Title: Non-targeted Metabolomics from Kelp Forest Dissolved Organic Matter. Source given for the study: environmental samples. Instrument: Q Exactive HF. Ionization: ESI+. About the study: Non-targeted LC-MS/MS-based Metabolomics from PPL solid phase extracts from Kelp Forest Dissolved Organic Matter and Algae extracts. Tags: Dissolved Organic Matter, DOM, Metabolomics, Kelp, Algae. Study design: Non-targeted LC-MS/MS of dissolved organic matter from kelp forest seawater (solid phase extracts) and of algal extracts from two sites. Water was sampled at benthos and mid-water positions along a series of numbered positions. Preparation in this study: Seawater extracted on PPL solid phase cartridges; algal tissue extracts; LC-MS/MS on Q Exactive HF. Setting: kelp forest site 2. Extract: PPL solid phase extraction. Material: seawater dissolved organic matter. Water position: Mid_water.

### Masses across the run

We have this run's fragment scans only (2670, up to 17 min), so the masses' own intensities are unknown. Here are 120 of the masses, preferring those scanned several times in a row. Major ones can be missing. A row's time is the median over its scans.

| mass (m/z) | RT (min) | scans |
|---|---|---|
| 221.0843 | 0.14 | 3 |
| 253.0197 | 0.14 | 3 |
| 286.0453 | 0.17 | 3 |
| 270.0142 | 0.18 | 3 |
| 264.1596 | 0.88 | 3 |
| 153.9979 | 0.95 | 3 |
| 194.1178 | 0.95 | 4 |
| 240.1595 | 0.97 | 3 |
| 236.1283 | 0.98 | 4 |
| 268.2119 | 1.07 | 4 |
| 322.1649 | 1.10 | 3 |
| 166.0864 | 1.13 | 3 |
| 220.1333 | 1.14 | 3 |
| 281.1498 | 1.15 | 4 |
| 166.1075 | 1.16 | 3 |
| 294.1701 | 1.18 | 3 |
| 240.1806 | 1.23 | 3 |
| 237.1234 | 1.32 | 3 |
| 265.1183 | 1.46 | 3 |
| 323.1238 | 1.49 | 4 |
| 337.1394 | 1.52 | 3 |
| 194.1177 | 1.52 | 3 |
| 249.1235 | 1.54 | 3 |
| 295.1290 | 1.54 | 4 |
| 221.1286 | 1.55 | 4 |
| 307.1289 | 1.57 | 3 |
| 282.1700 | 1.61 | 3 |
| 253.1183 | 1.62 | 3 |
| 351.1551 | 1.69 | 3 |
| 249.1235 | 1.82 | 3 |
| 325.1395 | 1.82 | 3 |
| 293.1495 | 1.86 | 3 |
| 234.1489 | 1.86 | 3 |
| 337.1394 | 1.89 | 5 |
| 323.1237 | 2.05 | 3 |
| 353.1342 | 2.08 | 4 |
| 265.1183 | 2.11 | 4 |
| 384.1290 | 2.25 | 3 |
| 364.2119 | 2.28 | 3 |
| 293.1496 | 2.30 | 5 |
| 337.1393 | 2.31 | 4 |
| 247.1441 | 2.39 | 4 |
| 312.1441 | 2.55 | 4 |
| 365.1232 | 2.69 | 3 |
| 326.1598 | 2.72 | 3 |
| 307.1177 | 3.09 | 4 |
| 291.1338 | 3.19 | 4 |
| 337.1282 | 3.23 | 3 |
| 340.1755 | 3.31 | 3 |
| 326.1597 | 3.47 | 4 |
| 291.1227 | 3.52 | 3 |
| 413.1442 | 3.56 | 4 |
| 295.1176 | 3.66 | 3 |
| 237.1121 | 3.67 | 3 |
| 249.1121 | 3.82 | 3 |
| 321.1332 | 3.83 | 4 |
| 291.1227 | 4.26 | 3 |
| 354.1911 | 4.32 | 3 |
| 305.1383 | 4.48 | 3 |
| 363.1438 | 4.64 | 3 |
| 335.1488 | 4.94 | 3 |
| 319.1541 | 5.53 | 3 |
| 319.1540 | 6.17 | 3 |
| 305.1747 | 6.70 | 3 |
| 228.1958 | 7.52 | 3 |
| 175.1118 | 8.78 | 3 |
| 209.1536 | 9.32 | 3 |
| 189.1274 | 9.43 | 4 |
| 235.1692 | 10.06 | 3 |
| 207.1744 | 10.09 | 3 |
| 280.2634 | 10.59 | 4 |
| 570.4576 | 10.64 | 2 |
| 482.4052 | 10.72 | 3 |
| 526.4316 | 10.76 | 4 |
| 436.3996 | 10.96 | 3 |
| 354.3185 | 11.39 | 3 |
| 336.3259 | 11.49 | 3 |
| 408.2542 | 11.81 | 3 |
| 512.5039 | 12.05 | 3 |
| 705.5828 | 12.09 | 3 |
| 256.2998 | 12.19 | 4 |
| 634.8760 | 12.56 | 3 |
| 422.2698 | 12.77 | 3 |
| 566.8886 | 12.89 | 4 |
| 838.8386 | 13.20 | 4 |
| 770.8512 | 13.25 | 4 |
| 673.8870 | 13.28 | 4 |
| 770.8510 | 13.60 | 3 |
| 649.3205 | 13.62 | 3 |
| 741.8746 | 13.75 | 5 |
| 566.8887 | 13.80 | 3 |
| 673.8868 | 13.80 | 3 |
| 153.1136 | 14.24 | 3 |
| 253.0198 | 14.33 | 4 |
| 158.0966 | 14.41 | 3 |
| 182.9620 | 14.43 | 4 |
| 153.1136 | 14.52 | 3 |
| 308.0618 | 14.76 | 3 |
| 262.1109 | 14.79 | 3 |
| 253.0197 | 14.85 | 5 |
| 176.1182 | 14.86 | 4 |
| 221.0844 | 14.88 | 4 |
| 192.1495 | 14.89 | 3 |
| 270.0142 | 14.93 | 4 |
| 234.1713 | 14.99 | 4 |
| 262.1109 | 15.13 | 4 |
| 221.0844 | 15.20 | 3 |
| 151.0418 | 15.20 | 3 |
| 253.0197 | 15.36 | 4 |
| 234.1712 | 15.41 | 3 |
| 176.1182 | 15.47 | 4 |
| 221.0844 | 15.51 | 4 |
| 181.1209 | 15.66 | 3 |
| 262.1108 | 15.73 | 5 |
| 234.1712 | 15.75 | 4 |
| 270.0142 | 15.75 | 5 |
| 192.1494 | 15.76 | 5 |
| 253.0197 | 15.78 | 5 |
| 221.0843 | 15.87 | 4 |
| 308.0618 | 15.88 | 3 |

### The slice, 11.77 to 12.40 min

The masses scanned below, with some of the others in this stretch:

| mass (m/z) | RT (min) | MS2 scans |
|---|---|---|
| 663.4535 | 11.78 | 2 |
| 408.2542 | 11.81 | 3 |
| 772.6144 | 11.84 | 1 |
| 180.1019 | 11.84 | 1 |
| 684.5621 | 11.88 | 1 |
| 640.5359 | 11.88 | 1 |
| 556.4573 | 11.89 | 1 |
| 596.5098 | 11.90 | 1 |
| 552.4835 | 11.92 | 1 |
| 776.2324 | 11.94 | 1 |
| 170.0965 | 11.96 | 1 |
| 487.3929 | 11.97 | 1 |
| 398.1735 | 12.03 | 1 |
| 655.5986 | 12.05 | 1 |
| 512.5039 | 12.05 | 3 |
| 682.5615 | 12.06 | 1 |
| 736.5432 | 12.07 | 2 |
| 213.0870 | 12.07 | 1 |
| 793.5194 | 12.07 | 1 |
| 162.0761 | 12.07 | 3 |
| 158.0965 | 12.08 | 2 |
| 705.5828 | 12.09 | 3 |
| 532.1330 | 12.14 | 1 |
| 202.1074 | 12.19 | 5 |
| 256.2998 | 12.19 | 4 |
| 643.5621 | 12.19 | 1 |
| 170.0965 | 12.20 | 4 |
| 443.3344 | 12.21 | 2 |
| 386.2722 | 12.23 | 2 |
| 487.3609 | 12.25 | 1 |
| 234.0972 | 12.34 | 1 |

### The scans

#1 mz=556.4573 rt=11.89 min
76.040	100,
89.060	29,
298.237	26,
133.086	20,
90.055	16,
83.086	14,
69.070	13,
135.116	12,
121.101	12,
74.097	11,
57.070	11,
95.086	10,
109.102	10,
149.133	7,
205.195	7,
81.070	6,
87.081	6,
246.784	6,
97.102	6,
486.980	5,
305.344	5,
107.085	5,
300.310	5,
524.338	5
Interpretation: C32H62NO6+; most likely C32H61NO6 as [M+H]+. No structure assigned.
Peak assignments: 57.070 C4H9+; 69.070 C5H9+; 74.097 C4H12N+; 76.040 C2H6NO2+; 81.070 C6H9+; 83.086 C6H11+; 87.081 C5H11O+; 90.055 C3H8NO2+; 95.086 C7H11+; 97.102 C7H13+; 107.085 C8H11+; 109.102 C8H13+; 121.101 C9H13+; 135.116 C10H15+; 149.133 C11H17+; 205.195 C15H25+

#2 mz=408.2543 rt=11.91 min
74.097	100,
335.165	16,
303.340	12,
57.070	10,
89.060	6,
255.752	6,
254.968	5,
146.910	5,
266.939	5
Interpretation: Small ions: 89.060 C4H9O2+, 74.097 C4H12N+, 57.070 C4H9+. Ranked ion formulas (unconfirmed): C26H34NO3+ 0.29. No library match.

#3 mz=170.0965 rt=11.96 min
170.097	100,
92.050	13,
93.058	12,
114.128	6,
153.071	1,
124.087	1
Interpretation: The ion is C12H12N+. Likely class: Benzene and substituted derivatives.
Peak assignments: 92.050 C6H6N+ (C6H6 lost); 93.058 C6H7N+•; 153.071 C12H9+ (NH3 lost); 170.097 C12H12N+ (precursor)

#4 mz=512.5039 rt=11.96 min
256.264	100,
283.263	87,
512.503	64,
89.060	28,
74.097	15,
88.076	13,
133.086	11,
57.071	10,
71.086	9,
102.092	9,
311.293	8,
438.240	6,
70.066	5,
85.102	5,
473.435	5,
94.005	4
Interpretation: The ion is C32H66NO3+.
Peak assignments: 57.071 C4H9+; 70.066 C4H8N+; 71.086 C5H11+; 74.097 C4H12N+; 85.102 C6H13+; 88.076 C4H10NO+; 102.092 C5H12NO+; 256.264 C16H34NO+; 283.263 C18H35O2+; 512.503 C32H66NO3+ (precursor)

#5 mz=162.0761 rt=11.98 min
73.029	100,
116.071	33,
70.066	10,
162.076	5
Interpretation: The ion is C6H12NO4+.
Peak assignments: 70.066 C4H8N+ (C2H4O4 lost); 73.029 C3H5O2+ (C3H7NO2 lost); 116.071 C5H10NO2+ (CH2O2 lost); 162.076 C6H12NO4+ (precursor)

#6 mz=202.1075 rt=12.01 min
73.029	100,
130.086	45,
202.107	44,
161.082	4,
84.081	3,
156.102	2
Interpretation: The ion is C9H16NO4+. Likely class: Carboxylic acids and derivatives.
Peak assignments: 73.029 C3H5O2+; 130.086 C6H12NO2+ (C3H4O2 lost); 161.082 C7H13O4+ (C2H3N lost); 202.107 C9H16NO4+ (precursor)

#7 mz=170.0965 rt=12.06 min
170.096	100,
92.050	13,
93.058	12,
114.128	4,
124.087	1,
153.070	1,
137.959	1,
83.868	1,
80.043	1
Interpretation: The ion is C12H12N+. Likely class: Benzene and substituted derivatives.
Peak assignments: 92.050 C6H6N+ (C6H6 lost); 93.058 C6H7N+•; 153.070 C12H9+ (NH3 lost); 170.096 C12H12N+ (precursor)

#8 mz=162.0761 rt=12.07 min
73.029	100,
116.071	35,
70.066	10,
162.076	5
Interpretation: The ion is C6H12NO4+.
Peak assignments: 70.066 C4H8N+ (C2H4O4 lost); 73.029 C3H5O2+ (C3H7NO2 lost); 116.071 C5H10NO2+ (CH2O2 lost); 162.076 C6H12NO4+ (precursor)

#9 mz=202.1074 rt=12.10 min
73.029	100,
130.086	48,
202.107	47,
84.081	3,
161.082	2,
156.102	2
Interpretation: The ion is C9H16NO4+. Likely class: Carboxylic acids and derivatives.
Peak assignments: 73.029 C3H5O2+; 130.086 C6H12NO2+ (C3H4O2 lost); 202.107 C9H16NO4+ (precursor)

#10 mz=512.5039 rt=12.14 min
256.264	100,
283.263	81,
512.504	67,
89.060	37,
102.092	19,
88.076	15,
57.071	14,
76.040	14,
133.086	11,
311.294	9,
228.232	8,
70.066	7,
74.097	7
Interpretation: The ion is C32H66NO3+.
Peak assignments: 57.071 C4H9+; 70.066 C4H8N+; 74.097 C4H12N+; 76.040 C2H6NO2+; 88.076 C4H10NO+; 102.092 C5H12NO+; 256.264 C16H34NO+; 512.504 C32H66NO3+ (precursor)

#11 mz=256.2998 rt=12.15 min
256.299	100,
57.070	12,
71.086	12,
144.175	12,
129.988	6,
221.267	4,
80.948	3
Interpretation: The ion is C17H38N+. Likely class: Organonitrogen compounds.
Peak assignments: 57.070 C4H9+; 71.086 C5H11+; 144.175 C9H22N+; 256.299 C17H38N+ (precursor)

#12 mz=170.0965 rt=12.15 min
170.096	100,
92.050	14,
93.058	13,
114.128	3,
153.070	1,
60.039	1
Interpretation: The ion is C12H12N+. Likely class: Benzene and substituted derivatives.
Peak assignments: 92.050 C6H6N+ (C6H6 lost); 93.058 C6H7N+•; 153.070 C12H9+ (NH3 lost); 170.096 C12H12N+ (precursor)

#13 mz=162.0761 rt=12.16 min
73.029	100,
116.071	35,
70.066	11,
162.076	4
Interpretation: The ion is C6H12NO4+.
Peak assignments: 70.066 C4H8N+ (C2H4O4 lost); 73.029 C3H5O2+ (C3H7NO2 lost); 116.071 C5H10NO2+ (CH2O2 lost); 162.076 C6H12NO4+ (precursor)

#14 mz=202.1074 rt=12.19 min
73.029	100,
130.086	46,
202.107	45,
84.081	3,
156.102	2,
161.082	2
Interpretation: The ion is C9H16NO4+. Likely class: Carboxylic acids and derivatives.
Peak assignments: 73.029 C3H5O2+; 130.086 C6H12NO2+ (C3H4O2 lost); 202.107 C9H16NO4+ (precursor)

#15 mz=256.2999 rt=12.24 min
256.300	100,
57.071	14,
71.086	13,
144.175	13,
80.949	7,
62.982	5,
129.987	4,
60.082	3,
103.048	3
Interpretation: The ion is C17H38N+. Likely class: Organonitrogen compounds.
Peak assignments: 57.071 C4H9+; 60.082 C3H10N+; 71.086 C5H11+; 144.175 C9H22N+; 256.300 C17H38N+ (precursor)

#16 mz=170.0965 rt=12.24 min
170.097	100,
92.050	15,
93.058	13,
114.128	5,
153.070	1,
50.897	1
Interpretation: The ion is C12H12N+. Likely class: Benzene and substituted derivatives.
Peak assignments: 92.050 C6H6N+ (C6H6 lost); 93.058 C6H7N+•; 153.070 C12H9+ (NH3 lost); 170.097 C12H12N+ (precursor)

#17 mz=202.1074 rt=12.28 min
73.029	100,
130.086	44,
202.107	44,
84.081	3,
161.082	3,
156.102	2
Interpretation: The ion is C9H16NO4+. Likely class: Carboxylic acids and derivatives.
Peak assignments: 73.029 C3H5O2+; 130.086 C6H12NO2+ (C3H4O2 lost); 202.107 C9H16NO4+ (precursor)

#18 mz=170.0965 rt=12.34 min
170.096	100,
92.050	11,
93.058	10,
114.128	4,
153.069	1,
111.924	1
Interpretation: The ion is C12H12N+. Likely class: Benzene and substituted derivatives.
Peak assignments: 92.050 C6H6N+ (C6H6 lost); 93.058 C6H7N+•; 170.096 C12H12N+ (precursor)

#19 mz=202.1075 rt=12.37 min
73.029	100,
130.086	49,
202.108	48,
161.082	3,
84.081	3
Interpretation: The ion is C9H16NO4+. Likely class: Carboxylic acids and derivatives.
Peak assignments: 73.029 C3H5O2+; 130.086 C6H12NO2+ (C3H4O2 lost); 202.108 C9H16NO4+ (precursor)

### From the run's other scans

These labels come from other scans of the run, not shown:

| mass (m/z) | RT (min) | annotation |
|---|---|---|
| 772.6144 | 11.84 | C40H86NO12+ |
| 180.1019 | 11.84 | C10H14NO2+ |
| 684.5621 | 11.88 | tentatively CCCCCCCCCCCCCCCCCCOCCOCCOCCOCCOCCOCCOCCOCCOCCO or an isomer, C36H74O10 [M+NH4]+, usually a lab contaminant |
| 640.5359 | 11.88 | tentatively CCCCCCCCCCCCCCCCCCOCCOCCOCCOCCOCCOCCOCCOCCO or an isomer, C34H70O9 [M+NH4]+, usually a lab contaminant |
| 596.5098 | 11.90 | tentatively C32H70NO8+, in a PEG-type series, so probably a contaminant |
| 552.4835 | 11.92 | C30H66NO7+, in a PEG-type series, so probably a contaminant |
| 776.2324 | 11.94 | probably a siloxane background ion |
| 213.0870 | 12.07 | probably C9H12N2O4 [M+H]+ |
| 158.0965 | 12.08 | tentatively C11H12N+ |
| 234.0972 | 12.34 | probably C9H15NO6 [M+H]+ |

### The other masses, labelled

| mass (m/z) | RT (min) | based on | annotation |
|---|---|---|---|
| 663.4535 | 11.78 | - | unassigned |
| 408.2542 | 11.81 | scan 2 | unassigned |
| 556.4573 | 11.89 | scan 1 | probably C32H61NO6 [M+H]+ |
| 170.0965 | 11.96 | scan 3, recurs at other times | C12H12N+ (perhaps background, or a peak's tail) |
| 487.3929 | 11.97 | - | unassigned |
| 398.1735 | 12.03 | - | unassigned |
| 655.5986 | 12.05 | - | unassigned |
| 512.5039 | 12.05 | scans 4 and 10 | C32H66NO3+ |
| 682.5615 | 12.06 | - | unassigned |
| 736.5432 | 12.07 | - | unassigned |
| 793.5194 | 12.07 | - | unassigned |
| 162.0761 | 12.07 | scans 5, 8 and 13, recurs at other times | C6H12NO4+ (perhaps background, or a peak's tail) |
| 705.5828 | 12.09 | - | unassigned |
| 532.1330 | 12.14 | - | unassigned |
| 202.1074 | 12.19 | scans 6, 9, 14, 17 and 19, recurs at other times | C9H16NO4+ (perhaps background, or a peak's tail) |
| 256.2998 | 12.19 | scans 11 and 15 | C17H38N+ |
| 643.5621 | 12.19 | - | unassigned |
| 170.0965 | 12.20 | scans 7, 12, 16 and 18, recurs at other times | C12H12N+ (perhaps background, or a peak's tail) |
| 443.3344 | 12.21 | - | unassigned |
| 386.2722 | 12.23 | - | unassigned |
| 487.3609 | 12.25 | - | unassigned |